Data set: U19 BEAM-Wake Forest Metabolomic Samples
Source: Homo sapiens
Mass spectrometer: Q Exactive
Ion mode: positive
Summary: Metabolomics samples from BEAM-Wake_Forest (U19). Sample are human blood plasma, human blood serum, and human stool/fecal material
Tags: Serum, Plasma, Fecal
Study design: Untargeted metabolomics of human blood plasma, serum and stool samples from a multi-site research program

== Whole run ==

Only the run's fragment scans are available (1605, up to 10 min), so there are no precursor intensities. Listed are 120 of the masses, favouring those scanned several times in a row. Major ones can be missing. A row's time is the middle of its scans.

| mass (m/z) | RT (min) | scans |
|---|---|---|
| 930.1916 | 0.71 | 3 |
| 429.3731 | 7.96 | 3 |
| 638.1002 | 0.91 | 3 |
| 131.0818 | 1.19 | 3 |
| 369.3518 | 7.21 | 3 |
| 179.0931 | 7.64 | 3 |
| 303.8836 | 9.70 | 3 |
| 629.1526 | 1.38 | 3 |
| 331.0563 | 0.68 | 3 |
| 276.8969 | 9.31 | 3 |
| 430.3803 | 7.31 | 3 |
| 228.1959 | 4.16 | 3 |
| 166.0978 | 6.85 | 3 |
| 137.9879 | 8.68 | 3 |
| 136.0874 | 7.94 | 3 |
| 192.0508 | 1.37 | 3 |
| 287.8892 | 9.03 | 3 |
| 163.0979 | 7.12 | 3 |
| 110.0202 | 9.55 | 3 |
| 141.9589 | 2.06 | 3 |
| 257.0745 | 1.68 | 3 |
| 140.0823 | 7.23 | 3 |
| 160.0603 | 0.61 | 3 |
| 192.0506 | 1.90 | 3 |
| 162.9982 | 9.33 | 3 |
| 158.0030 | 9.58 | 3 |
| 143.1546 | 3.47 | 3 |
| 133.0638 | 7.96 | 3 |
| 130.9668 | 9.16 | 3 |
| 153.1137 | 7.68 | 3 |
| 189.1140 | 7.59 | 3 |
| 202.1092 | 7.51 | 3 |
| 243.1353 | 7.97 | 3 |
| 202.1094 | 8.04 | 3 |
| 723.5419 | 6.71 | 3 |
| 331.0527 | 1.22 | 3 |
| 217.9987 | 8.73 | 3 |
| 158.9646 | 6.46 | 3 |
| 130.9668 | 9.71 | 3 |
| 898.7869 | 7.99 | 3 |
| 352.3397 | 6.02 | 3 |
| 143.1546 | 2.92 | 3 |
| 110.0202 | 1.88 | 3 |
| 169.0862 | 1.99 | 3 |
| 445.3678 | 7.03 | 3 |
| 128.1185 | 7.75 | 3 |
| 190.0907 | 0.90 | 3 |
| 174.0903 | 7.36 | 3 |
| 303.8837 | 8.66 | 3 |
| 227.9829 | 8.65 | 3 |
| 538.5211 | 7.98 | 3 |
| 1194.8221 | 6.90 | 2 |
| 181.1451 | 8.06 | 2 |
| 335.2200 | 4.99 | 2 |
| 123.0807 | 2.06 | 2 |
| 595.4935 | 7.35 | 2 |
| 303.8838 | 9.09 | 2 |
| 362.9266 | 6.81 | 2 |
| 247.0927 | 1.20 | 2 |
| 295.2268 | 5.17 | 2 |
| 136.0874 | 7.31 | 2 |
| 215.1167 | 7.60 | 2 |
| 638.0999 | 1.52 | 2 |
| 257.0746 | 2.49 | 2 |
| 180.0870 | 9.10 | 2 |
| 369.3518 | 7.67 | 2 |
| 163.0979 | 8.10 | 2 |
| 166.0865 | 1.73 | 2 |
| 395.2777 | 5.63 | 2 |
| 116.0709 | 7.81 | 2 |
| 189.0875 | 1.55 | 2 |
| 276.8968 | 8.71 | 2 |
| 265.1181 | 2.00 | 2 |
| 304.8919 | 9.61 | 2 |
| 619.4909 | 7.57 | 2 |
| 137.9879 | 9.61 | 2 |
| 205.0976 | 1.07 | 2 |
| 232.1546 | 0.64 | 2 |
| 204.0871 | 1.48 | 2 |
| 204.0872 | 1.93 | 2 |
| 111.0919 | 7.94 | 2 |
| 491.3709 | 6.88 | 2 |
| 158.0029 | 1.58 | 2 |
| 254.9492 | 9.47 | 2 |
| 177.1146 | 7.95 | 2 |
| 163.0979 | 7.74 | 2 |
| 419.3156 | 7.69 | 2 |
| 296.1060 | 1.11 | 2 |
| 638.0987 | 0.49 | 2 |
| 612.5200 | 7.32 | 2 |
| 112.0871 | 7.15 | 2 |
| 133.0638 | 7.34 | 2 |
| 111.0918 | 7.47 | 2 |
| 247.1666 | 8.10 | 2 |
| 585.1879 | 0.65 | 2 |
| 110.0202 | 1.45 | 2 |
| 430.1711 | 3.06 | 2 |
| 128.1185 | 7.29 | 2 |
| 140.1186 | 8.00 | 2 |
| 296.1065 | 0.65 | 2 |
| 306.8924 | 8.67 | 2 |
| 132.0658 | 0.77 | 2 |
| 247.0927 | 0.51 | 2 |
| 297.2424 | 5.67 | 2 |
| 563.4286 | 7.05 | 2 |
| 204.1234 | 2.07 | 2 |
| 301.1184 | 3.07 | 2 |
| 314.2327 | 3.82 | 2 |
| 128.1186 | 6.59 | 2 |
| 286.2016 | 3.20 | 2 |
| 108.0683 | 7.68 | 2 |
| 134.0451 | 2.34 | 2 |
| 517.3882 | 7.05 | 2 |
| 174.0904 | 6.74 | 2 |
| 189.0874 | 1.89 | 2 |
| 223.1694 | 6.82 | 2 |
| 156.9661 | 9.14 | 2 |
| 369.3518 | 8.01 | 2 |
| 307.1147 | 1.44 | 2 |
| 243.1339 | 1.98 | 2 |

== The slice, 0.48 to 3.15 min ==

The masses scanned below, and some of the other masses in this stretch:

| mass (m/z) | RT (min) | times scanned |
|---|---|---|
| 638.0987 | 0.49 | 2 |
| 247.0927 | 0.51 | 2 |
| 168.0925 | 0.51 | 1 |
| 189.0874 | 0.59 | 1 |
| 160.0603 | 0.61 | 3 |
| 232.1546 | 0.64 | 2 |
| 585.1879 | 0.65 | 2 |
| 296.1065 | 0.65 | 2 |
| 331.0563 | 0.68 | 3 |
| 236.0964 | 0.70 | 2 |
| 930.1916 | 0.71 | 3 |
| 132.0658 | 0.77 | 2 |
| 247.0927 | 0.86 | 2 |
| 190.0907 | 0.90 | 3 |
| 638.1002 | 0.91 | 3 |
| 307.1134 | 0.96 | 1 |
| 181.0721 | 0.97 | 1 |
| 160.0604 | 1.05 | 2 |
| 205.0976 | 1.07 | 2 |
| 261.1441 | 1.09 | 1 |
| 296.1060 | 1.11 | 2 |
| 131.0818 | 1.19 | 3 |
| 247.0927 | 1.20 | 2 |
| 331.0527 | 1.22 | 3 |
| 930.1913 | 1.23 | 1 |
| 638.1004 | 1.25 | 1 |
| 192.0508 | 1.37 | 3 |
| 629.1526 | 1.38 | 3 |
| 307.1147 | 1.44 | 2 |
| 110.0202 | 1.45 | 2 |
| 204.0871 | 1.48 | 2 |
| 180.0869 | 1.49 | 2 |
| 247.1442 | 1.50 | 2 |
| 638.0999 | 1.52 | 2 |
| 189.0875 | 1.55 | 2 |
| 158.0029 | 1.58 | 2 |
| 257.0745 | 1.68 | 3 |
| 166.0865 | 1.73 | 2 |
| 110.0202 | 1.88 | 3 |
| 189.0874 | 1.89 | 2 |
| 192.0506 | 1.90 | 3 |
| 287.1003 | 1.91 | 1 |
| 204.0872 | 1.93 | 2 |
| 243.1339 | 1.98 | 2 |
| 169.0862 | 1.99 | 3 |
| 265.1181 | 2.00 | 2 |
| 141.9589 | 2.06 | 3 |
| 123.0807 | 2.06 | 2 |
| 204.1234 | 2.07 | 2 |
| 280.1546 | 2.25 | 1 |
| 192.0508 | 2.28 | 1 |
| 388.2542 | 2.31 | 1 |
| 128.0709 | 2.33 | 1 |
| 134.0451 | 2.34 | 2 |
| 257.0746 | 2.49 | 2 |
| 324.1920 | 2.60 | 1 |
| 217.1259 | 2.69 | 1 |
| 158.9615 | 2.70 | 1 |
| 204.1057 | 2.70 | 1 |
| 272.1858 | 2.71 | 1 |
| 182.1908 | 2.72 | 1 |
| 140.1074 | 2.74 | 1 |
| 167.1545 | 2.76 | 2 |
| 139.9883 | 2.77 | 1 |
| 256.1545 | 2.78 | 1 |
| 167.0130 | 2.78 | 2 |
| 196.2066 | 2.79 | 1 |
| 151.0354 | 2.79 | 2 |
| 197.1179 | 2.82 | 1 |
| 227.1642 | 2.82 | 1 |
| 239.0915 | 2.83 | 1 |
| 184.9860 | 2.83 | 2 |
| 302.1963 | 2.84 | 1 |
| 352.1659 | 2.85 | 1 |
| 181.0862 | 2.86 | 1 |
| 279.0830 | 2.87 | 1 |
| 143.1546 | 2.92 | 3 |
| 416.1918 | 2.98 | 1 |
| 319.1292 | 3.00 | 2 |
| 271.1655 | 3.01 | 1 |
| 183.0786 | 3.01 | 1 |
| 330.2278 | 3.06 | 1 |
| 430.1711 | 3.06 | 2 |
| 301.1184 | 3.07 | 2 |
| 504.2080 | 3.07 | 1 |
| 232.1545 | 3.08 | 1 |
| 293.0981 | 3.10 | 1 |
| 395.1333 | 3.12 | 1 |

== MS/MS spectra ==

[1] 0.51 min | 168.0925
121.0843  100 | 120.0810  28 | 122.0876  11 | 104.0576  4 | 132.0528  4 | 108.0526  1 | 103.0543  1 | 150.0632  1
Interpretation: Tentative composition C9H12NO2+. What was isolated is the M+2 isotope of that ion.

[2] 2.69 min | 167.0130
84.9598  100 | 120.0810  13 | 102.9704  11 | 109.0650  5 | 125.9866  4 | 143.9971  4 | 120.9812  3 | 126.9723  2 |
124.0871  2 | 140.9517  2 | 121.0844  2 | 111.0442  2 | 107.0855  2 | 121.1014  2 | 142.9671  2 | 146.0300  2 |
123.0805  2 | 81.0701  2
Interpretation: Probably not a sample metabolite as such: calcium adduct ion, CaC5H7N2O2+. Estimated probability 0.86.

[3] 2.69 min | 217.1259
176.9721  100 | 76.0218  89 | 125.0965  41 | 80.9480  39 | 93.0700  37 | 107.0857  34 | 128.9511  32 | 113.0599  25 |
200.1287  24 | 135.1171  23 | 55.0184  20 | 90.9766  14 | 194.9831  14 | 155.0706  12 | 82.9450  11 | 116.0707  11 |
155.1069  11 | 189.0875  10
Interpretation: By mass alone: 155.1069 C9H15O2+, 125.0965 C8H13O+, 113.0599 C6H9O2+, 55.0184 C3H3O+. No confident formula. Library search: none.

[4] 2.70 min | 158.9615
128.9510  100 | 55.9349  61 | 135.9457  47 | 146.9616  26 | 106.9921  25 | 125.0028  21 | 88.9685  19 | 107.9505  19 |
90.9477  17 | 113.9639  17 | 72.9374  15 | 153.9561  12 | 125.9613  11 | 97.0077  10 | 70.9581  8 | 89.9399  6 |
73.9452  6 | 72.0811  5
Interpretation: Reads as salt cluster ion. Estimated probability 0.80.

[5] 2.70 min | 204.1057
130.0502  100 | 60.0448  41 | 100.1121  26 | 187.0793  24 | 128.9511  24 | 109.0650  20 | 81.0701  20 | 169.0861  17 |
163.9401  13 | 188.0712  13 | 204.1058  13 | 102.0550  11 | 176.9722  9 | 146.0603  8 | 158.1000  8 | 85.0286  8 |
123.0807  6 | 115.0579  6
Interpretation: Composition C9H18NO2S+; not identified further. A better scan would help confirm this. Much of the strong signal is not assigned to this ion.

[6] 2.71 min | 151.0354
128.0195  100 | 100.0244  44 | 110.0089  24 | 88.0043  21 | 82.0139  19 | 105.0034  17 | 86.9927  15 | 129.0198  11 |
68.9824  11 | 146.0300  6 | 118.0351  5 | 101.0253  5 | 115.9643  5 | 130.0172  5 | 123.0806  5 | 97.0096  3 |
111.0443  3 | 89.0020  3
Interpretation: Probably not a sample metabolite as such: magnesium adduct ion, MgC5H7N2O2+. Estimated probability 0.79.

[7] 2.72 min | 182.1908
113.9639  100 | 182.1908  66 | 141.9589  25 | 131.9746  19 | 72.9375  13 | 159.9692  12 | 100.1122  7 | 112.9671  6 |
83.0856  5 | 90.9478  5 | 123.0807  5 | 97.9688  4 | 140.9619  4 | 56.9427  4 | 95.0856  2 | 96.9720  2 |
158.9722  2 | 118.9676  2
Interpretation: Composition C12H24N+; not identified further. Much of the strong signal is not assigned to this ion.

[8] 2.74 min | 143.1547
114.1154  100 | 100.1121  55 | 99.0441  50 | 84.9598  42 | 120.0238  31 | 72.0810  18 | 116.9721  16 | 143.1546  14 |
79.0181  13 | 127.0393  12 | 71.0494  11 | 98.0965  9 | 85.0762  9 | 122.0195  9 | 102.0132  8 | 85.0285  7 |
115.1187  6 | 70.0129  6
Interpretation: Likely formula C8H18N2 ([M+H]+, ion C8H19N2+).

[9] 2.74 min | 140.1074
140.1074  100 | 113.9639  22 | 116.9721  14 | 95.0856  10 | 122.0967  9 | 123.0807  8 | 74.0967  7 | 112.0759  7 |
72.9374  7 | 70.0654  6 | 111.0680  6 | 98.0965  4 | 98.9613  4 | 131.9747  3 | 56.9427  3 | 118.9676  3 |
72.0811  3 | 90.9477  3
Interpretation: Tentative composition C8H14NO+.

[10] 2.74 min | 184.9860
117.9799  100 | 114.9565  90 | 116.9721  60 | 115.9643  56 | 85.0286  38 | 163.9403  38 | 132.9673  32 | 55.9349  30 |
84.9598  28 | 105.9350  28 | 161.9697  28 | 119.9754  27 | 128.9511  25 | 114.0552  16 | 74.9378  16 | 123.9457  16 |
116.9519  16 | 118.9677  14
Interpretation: Reads as inorganic or metal-containing ion. Estimated probability 0.80.

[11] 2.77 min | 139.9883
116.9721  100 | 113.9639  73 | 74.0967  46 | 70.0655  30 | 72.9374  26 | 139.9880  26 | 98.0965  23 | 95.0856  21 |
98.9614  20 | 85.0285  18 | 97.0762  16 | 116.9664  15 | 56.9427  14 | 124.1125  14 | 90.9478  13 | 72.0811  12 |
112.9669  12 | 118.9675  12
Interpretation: Reads as inorganic or metal-containing ion. Estimated probability 0.80.

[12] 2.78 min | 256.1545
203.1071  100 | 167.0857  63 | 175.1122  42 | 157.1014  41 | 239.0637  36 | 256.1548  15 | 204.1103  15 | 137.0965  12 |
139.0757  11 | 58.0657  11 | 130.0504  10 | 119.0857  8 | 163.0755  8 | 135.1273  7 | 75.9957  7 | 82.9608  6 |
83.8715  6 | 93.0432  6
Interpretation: Likely formula C13H18O4 ([M+NH4]+, ion C13H22NO4+). A better scan would help confirm this. Estimated probability 0.81.
Assigned peaks:
  119.0857 C9H11+
  137.0965 C9H13O+
  139.0757 C8H11O2+
  157.1014 C12H13+
  163.0755 C10H11O2+
  167.0857 C13H11+
  175.1122 C12H15O+
  203.1071 C13H15O2+
  256.1548 precursor

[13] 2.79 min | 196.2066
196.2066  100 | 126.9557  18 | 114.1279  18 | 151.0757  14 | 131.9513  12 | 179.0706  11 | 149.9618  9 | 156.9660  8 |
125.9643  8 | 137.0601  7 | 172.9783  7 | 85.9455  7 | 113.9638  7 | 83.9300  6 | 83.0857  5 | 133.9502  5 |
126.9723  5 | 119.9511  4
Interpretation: Tentative composition C13H26N+. A better scan would help confirm this.

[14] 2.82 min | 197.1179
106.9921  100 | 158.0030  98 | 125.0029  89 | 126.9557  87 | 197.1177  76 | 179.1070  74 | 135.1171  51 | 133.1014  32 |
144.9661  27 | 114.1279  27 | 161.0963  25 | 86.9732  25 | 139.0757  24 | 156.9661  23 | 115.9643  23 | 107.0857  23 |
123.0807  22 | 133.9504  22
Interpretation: Tentative composition C11H17O3+. Much of the strong signal is not assigned to this ion.

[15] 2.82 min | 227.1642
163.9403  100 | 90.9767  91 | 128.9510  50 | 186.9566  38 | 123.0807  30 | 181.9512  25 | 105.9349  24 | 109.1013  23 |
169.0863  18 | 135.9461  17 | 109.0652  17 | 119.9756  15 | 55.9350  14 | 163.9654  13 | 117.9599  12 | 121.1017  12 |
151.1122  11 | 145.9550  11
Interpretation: Tentative composition C13H23O3+. Much of the strong signal is not assigned to this ion.

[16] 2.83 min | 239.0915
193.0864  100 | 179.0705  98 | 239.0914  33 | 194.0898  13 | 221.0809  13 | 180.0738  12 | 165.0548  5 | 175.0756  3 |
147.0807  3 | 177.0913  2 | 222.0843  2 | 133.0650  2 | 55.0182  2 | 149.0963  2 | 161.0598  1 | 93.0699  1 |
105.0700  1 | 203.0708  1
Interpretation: Level 3: related to the [M+H-H2O]+ ion of 3-hydroxy-4,6-nonadienoic acid, CCC=CC=CC(O)CC(=O)O, with +C3H2O3 (+86.0004 Da). That gives C12H15O5+. Treat the relationship as a lead only.
Assigned peaks:
  55.0182 C3H3O+
  93.0699 C7H9+
  105.0700 C8H9+
  165.0548 C9H9O3+
  179.0705 C10H11O3+
  193.0864 C11H13O3+
  203.0708 C12H11O3+
  221.0809 C12H13O4+
  239.0914 precursor

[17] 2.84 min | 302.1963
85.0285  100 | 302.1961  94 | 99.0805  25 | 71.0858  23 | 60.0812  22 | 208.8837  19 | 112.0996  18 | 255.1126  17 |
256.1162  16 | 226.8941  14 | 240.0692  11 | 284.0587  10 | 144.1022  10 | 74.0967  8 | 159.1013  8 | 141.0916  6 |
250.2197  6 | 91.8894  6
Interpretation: CAR 8:1;O, C15H27NO5, [M+H]+; acylcarnitine by its class-specific fragments.
Assigned peaks:
  60.0812 C3H10N+
  71.0858 C5H11+
  74.0967 C4H12N+
  85.0285 C4H5O2+
  99.0805 C6H11O+
  141.0916 C8H13O2+
  144.1022 C7H14NO2+
  159.1013 C8H15O3+
  302.1961 precursor

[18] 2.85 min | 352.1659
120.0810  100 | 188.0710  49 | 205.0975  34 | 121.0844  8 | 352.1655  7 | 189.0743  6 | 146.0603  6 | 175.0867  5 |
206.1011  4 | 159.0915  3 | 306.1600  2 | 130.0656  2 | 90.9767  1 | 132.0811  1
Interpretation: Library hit: H-phe-trp-oh; C20H21N3O3; [M+H]+; NC(Cc1ccccc1)C(=O)NC(Cc1c[nH]c2ccccc12)C(=O)O.
Assigned peaks:
  120.0810 C8H10N+ phenylalanine immonium
  130.0656 C9H8N+ indolylmethyl (quinolinium)
  132.0811 C9H10N+
  146.0603 C9H8NO+
  159.0915 C10H11N2+ tryptophan immonium
  175.0867 C10H11N2O+
  188.0710 C11H10NO2+
  205.0975 C11H13N2O2+
  306.1600 C19H20N3O+
  352.1655 precursor

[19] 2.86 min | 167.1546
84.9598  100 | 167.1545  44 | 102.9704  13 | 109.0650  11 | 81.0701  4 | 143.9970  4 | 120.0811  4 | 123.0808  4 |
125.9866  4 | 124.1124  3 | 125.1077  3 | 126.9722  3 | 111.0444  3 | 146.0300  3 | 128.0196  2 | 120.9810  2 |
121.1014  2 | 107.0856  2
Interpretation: Tentative composition C10H19N2+. This spectrum alone may not be enough to confirm it. Much of the strong signal is not assigned to this ion.

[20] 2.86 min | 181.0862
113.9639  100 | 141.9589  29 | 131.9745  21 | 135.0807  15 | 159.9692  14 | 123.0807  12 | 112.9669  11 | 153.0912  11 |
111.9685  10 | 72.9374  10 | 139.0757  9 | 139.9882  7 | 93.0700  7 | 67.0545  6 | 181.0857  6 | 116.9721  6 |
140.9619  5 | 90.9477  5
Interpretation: Tentative composition C10H13O3+. Much of the strong signal is not assigned to this ion.

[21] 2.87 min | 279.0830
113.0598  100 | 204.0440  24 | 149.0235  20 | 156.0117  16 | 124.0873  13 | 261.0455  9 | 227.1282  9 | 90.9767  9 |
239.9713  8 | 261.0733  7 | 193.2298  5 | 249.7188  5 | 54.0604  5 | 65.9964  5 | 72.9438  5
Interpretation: Tentative composition C12H16NaO6+. Estimated probability 0.65.
Assigned peaks:
  113.0598 C6H9O2+
  149.0235 C8H5O3+
  261.0733 C12H14NaO5+

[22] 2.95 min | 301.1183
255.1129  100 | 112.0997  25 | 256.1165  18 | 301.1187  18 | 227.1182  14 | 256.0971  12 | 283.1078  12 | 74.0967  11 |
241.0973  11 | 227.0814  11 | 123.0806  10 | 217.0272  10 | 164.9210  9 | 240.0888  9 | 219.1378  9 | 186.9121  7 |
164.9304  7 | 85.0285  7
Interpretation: Composition C16H17N2O4+; not identified further. Estimated probability 0.96.
Assigned peaks:
  85.0285 C4H5O2+
  123.0806 C8H11O+
  227.0814 C13H11N2O2+
  227.1182 C14H15N2O+
  241.0973 C14H13N2O2+
  255.1129 C15H15N2O2+
  256.0971 C15H14NO3+
  283.1078 C16H15N2O3+
  301.1187 precursor

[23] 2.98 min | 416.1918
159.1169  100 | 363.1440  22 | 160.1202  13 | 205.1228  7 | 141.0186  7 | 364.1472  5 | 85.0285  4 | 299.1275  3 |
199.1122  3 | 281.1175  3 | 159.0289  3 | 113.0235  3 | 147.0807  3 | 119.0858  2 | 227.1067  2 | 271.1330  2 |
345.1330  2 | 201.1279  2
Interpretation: Likely formula C19H26O9 ([M+NH4]+, ion C19H30NO9+). Estimated probability 0.99.
Assigned peaks:
  85.0285 C4H5O2+
  141.0186 C6H5O4+
  159.1169 C12H15+
  205.1228 C13H17O2+
  363.1440 C19H23O7+

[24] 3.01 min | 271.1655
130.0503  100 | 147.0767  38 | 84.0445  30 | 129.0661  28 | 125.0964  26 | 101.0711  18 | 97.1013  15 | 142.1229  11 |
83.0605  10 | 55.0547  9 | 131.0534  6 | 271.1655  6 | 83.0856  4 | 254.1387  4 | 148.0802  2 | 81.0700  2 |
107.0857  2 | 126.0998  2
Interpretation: Likely formula C13H22N2O4 ([M+H]+, ion C13H23N2O4+). Estimated probability 0.92.
Assigned peaks:
  55.0547 C4H7+
  83.0605 C4H7N2+
  83.0856 C6H11+
  84.0445 C4H6NO+
  97.1013 C7H13+
  101.0711 C4H9N2O+
  125.0964 C8H13O+
  129.0661 C5H9N2O2+
  130.0503 C5H8NO3+
  142.1229 C8H16NO+
  147.0767 C5H11N2O3+
  254.1387 C13H20NO4+
  271.1655 precursor

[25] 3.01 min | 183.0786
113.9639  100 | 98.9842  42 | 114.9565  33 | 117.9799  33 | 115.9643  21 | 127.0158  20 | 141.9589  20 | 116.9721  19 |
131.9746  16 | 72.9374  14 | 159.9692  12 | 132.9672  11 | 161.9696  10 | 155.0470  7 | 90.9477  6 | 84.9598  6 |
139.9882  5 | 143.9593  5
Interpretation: Composition C6H16O4P+; not identified further. Much of the strong signal is not assigned to this ion.

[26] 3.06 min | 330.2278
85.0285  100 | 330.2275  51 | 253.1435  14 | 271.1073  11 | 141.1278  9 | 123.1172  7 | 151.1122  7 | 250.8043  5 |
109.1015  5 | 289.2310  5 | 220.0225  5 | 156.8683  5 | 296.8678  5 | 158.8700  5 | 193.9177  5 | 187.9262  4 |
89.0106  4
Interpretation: Composition C17H32NO5+; not identified further. Estimated probability 0.99. Likely class: Fatty Acyls.
Assigned peaks:
  85.0285 C4H5O2+
  109.1015 C8H13+
  123.1172 C9H15+
  141.1278 C9H17O+
  151.1122 C10H15O+
  253.1435 C14H21O4+
  330.2275 precursor

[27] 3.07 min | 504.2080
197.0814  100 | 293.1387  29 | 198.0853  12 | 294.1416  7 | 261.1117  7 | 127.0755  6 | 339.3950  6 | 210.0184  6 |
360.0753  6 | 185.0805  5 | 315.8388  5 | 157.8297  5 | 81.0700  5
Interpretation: Likely formula C22H30O12 ([M+NH4]+, ion C22H34NO12+). Estimated probability 0.96.
Assigned peaks:
  81.0700 C6H9+
  127.0755 C7H11O2+
  185.0805 C9H13O4+
  197.0814 C10H13O4+
  261.1117 C15H17O4+
  293.1387 C16H21O5+

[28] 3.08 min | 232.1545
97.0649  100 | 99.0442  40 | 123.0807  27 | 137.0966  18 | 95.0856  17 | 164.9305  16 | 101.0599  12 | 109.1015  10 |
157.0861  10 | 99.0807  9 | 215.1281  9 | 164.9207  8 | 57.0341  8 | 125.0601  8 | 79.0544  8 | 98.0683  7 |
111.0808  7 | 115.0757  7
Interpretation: Composition C11H22NO4+; not identified further. Estimated probability 1.00.
Assigned peaks:
  57.0341 C3H5O+
  79.0544 C6H7+
  95.0856 C7H11+
  97.0649 C6H9O+
  99.0442 C5H7O2+
  99.0807 C6H11O+
  101.0599 C5H9O2+
  109.1015 C8H13+
  111.0808 C7H11O+
  115.0757 C6H11O2+
  123.0807 C8H11O+
  125.0601 C7H9O2+
  137.0966 C9H13O+
  157.0861 C8H13O3+
  215.1281 C11H19O4+

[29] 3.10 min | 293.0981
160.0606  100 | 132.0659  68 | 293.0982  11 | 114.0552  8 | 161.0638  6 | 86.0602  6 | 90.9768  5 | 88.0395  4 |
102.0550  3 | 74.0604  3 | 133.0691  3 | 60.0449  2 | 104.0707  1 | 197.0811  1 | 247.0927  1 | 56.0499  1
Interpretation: Neutral formula C10H16N2O8 ([M+H]+); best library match EDTA, SMILES C(CN(CC(=O)O)CC(=O)O)N(CC(=O)O)CC(=O)O.
Assigned peaks:
  56.0499 C3H6N+
  60.0449 C2H6NO+
  74.0604 C3H8NO+
  86.0602 C4H8NO+
  88.0395 C3H6NO2+
  102.0550 C4H8NO2+
  104.0707 C4H10NO2+
  114.0552 C5H8NO2+
  132.0659 C5H10NO3+
  160.0606 C6H10NO4+
  247.0927 C9H15N2O6+
  293.0982 precursor

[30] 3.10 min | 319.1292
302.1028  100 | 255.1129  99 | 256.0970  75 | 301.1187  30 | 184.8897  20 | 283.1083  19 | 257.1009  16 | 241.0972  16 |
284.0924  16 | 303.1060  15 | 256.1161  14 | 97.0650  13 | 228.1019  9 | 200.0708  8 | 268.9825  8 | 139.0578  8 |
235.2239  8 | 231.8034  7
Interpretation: Likely formula C16H18N2O5 ([M+H]+, ion C16H19N2O5+). Estimated probability 0.87.
Possible structures for C16H18N2O5 [M+H]+ (probability):
  C=CC1=C(C)C(=O)NC1=CC1(O)NC(=O)C(CCC(=O)O)=C1C 16%
  C=CC1=C(C)C(=O)NC1(O)C=C1NC(=O)C(CCC(=O)O)=C1C 15%
  C=CC1=C(C)C(O)(C=C2NC(=O)C(CCC(=O)O)=C2C)NC1=O 12%
  C=CC1=C(C)C(=CC2(O)NC(=O)C(CCC(=O)O)=C2C)NC1=O 12%
  none of these 45%
Assigned peaks:
  97.0650 C6H9O+
  200.0708 C12H10NO2+
  228.1019 C14H14NO2+
  241.0972 C14H13N2O2+
  255.1129 C15H15N2O2+
  256.0970 C15H14NO3+
  283.1083 C16H15N2O3+
  284.0924 C16H14NO4+
  301.1187 C16H17N2O4+
  302.1028 C16H16NO5+

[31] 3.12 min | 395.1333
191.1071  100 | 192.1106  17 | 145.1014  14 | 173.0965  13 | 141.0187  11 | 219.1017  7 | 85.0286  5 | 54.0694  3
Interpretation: Composition C19H23O9+; not identified further. Estimated probability 0.92.
Possible structures for C19H24O10 [M+H-H2O]+ (probability):
  CC(Cc1ccc(C(C)C(=O)OC2OC(C(=O)O)C(O)C(O)C2O)cc1)C(=O)O 30%
  none of these 70%
Assigned peaks:
  85.0286 C4H5O2+
  141.0187 C6H5O4+
  145.1014 C11H13+
  173.0965 C12H13O+
  191.1071 C12H15O2+
  219.1017 C13H15O3+

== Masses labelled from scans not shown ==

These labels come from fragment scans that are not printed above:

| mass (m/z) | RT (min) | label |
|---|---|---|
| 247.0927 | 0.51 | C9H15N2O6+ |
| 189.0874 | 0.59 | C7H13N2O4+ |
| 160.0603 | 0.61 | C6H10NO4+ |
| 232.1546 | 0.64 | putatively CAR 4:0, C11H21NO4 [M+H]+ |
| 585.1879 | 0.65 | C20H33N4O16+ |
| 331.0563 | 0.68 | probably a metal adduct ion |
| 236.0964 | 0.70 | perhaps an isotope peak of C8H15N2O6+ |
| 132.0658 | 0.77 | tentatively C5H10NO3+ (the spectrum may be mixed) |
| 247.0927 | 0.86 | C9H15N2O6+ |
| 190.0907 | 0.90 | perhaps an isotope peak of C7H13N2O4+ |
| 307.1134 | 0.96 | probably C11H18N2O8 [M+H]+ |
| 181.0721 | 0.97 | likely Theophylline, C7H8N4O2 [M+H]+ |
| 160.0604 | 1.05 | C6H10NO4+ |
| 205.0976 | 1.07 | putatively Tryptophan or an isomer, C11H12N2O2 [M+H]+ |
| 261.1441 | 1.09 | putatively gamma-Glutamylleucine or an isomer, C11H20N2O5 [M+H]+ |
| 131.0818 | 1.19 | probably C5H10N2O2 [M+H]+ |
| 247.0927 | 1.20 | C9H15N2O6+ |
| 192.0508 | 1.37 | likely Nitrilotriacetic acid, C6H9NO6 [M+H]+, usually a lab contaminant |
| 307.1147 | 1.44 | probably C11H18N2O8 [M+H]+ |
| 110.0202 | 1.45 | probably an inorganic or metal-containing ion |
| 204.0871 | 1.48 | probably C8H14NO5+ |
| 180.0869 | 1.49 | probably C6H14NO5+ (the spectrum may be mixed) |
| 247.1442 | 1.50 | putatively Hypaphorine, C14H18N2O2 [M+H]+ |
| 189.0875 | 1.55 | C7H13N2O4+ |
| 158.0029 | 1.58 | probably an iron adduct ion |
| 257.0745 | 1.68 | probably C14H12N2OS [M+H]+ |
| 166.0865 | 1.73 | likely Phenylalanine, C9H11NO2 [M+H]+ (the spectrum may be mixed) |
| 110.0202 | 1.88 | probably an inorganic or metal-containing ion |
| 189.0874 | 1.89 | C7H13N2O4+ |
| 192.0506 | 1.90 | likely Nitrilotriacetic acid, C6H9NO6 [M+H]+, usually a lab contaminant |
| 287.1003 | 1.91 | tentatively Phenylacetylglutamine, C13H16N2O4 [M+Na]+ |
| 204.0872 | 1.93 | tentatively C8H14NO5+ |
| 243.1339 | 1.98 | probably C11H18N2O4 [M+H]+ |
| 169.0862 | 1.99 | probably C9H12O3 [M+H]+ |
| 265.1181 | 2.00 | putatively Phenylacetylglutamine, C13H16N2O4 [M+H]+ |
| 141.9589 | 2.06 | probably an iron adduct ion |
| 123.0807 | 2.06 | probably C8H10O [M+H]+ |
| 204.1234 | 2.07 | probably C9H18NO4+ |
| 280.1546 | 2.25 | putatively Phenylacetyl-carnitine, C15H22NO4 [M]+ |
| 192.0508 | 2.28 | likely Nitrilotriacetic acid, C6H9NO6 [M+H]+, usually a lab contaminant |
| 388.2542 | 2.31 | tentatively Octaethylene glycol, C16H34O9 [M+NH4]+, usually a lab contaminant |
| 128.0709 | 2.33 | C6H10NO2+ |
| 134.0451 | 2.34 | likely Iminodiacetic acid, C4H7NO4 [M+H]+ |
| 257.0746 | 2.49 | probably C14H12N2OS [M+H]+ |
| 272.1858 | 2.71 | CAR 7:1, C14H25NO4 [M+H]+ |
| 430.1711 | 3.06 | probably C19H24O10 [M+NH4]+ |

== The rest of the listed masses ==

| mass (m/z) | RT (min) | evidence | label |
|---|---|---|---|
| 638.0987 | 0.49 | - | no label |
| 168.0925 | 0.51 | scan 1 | perhaps an isotope peak of C9H12NO2+ |
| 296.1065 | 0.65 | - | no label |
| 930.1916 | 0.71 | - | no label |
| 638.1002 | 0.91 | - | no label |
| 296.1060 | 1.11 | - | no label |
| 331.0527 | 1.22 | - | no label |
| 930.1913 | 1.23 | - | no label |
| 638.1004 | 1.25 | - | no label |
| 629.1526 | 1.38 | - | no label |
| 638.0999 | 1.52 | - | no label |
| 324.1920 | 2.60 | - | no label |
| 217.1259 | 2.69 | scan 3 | no label |
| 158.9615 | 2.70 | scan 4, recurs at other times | probably a salt cluster ion (perhaps background, or a peak's tail) |
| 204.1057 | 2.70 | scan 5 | probably C9H18NO2S+ (the spectrum may be mixed) |
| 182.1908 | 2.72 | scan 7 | probably C12H24N+ (the spectrum may be mixed) |
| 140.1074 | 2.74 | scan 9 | tentatively C8H14NO+ |
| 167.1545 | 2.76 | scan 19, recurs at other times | tentatively C10H19N2+ (the spectrum may be mixed) (perhaps background, or a peak's tail) |
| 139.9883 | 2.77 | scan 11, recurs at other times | probably an inorganic or metal-containing ion (perhaps background, or a peak's tail) |
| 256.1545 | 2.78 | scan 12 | probably C13H18O4 [M+NH4]+ |
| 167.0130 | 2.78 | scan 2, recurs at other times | probably a calcium adduct ion (perhaps background, or a peak's tail) |
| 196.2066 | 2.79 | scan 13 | tentatively C13H26N+ |
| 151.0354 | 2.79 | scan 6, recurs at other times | probably a magnesium adduct ion (perhaps background, or a peak's tail) |
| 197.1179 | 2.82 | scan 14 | tentatively C11H17O3+ (the spectrum may be mixed) |
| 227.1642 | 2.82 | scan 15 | tentatively C13H23O3+ (the spectrum may be mixed) |
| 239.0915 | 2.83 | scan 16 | C12H15O5+ |
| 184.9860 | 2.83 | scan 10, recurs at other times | probably an inorganic or metal-containing ion (perhaps background, or a peak's tail) |
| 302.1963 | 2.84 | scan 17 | CAR 8:1;O, C15H27NO5 [M+H]+ |
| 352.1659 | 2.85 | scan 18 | putatively H-phe-trp-oh, C20H21N3O3 [M+H]+ |
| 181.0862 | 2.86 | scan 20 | tentatively C10H13O3+ (the spectrum may be mixed) |
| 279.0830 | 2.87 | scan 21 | tentatively C12H16NaO6+ |
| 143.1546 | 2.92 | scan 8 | probably C8H18N2 [M+H]+ |
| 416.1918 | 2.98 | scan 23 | probably C19H26O9 [M+NH4]+ |
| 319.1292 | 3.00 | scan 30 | probably C16H18N2O5 [M+H]+ |
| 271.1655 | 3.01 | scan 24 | probably C13H22N2O4 [M+H]+ |
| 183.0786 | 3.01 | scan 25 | probably C6H16O4P+ (the spectrum may be mixed) |
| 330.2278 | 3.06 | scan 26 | C17H32NO5+ |
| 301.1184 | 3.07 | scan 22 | C16H17N2O4+ |
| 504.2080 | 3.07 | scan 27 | probably C22H30O12 [M+NH4]+ |
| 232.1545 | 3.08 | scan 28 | C11H22NO4+ |
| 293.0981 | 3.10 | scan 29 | putatively EDTA, C10H16N2O8 [M+H]+, usually a lab contaminant |
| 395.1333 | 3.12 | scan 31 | C19H23O9+ |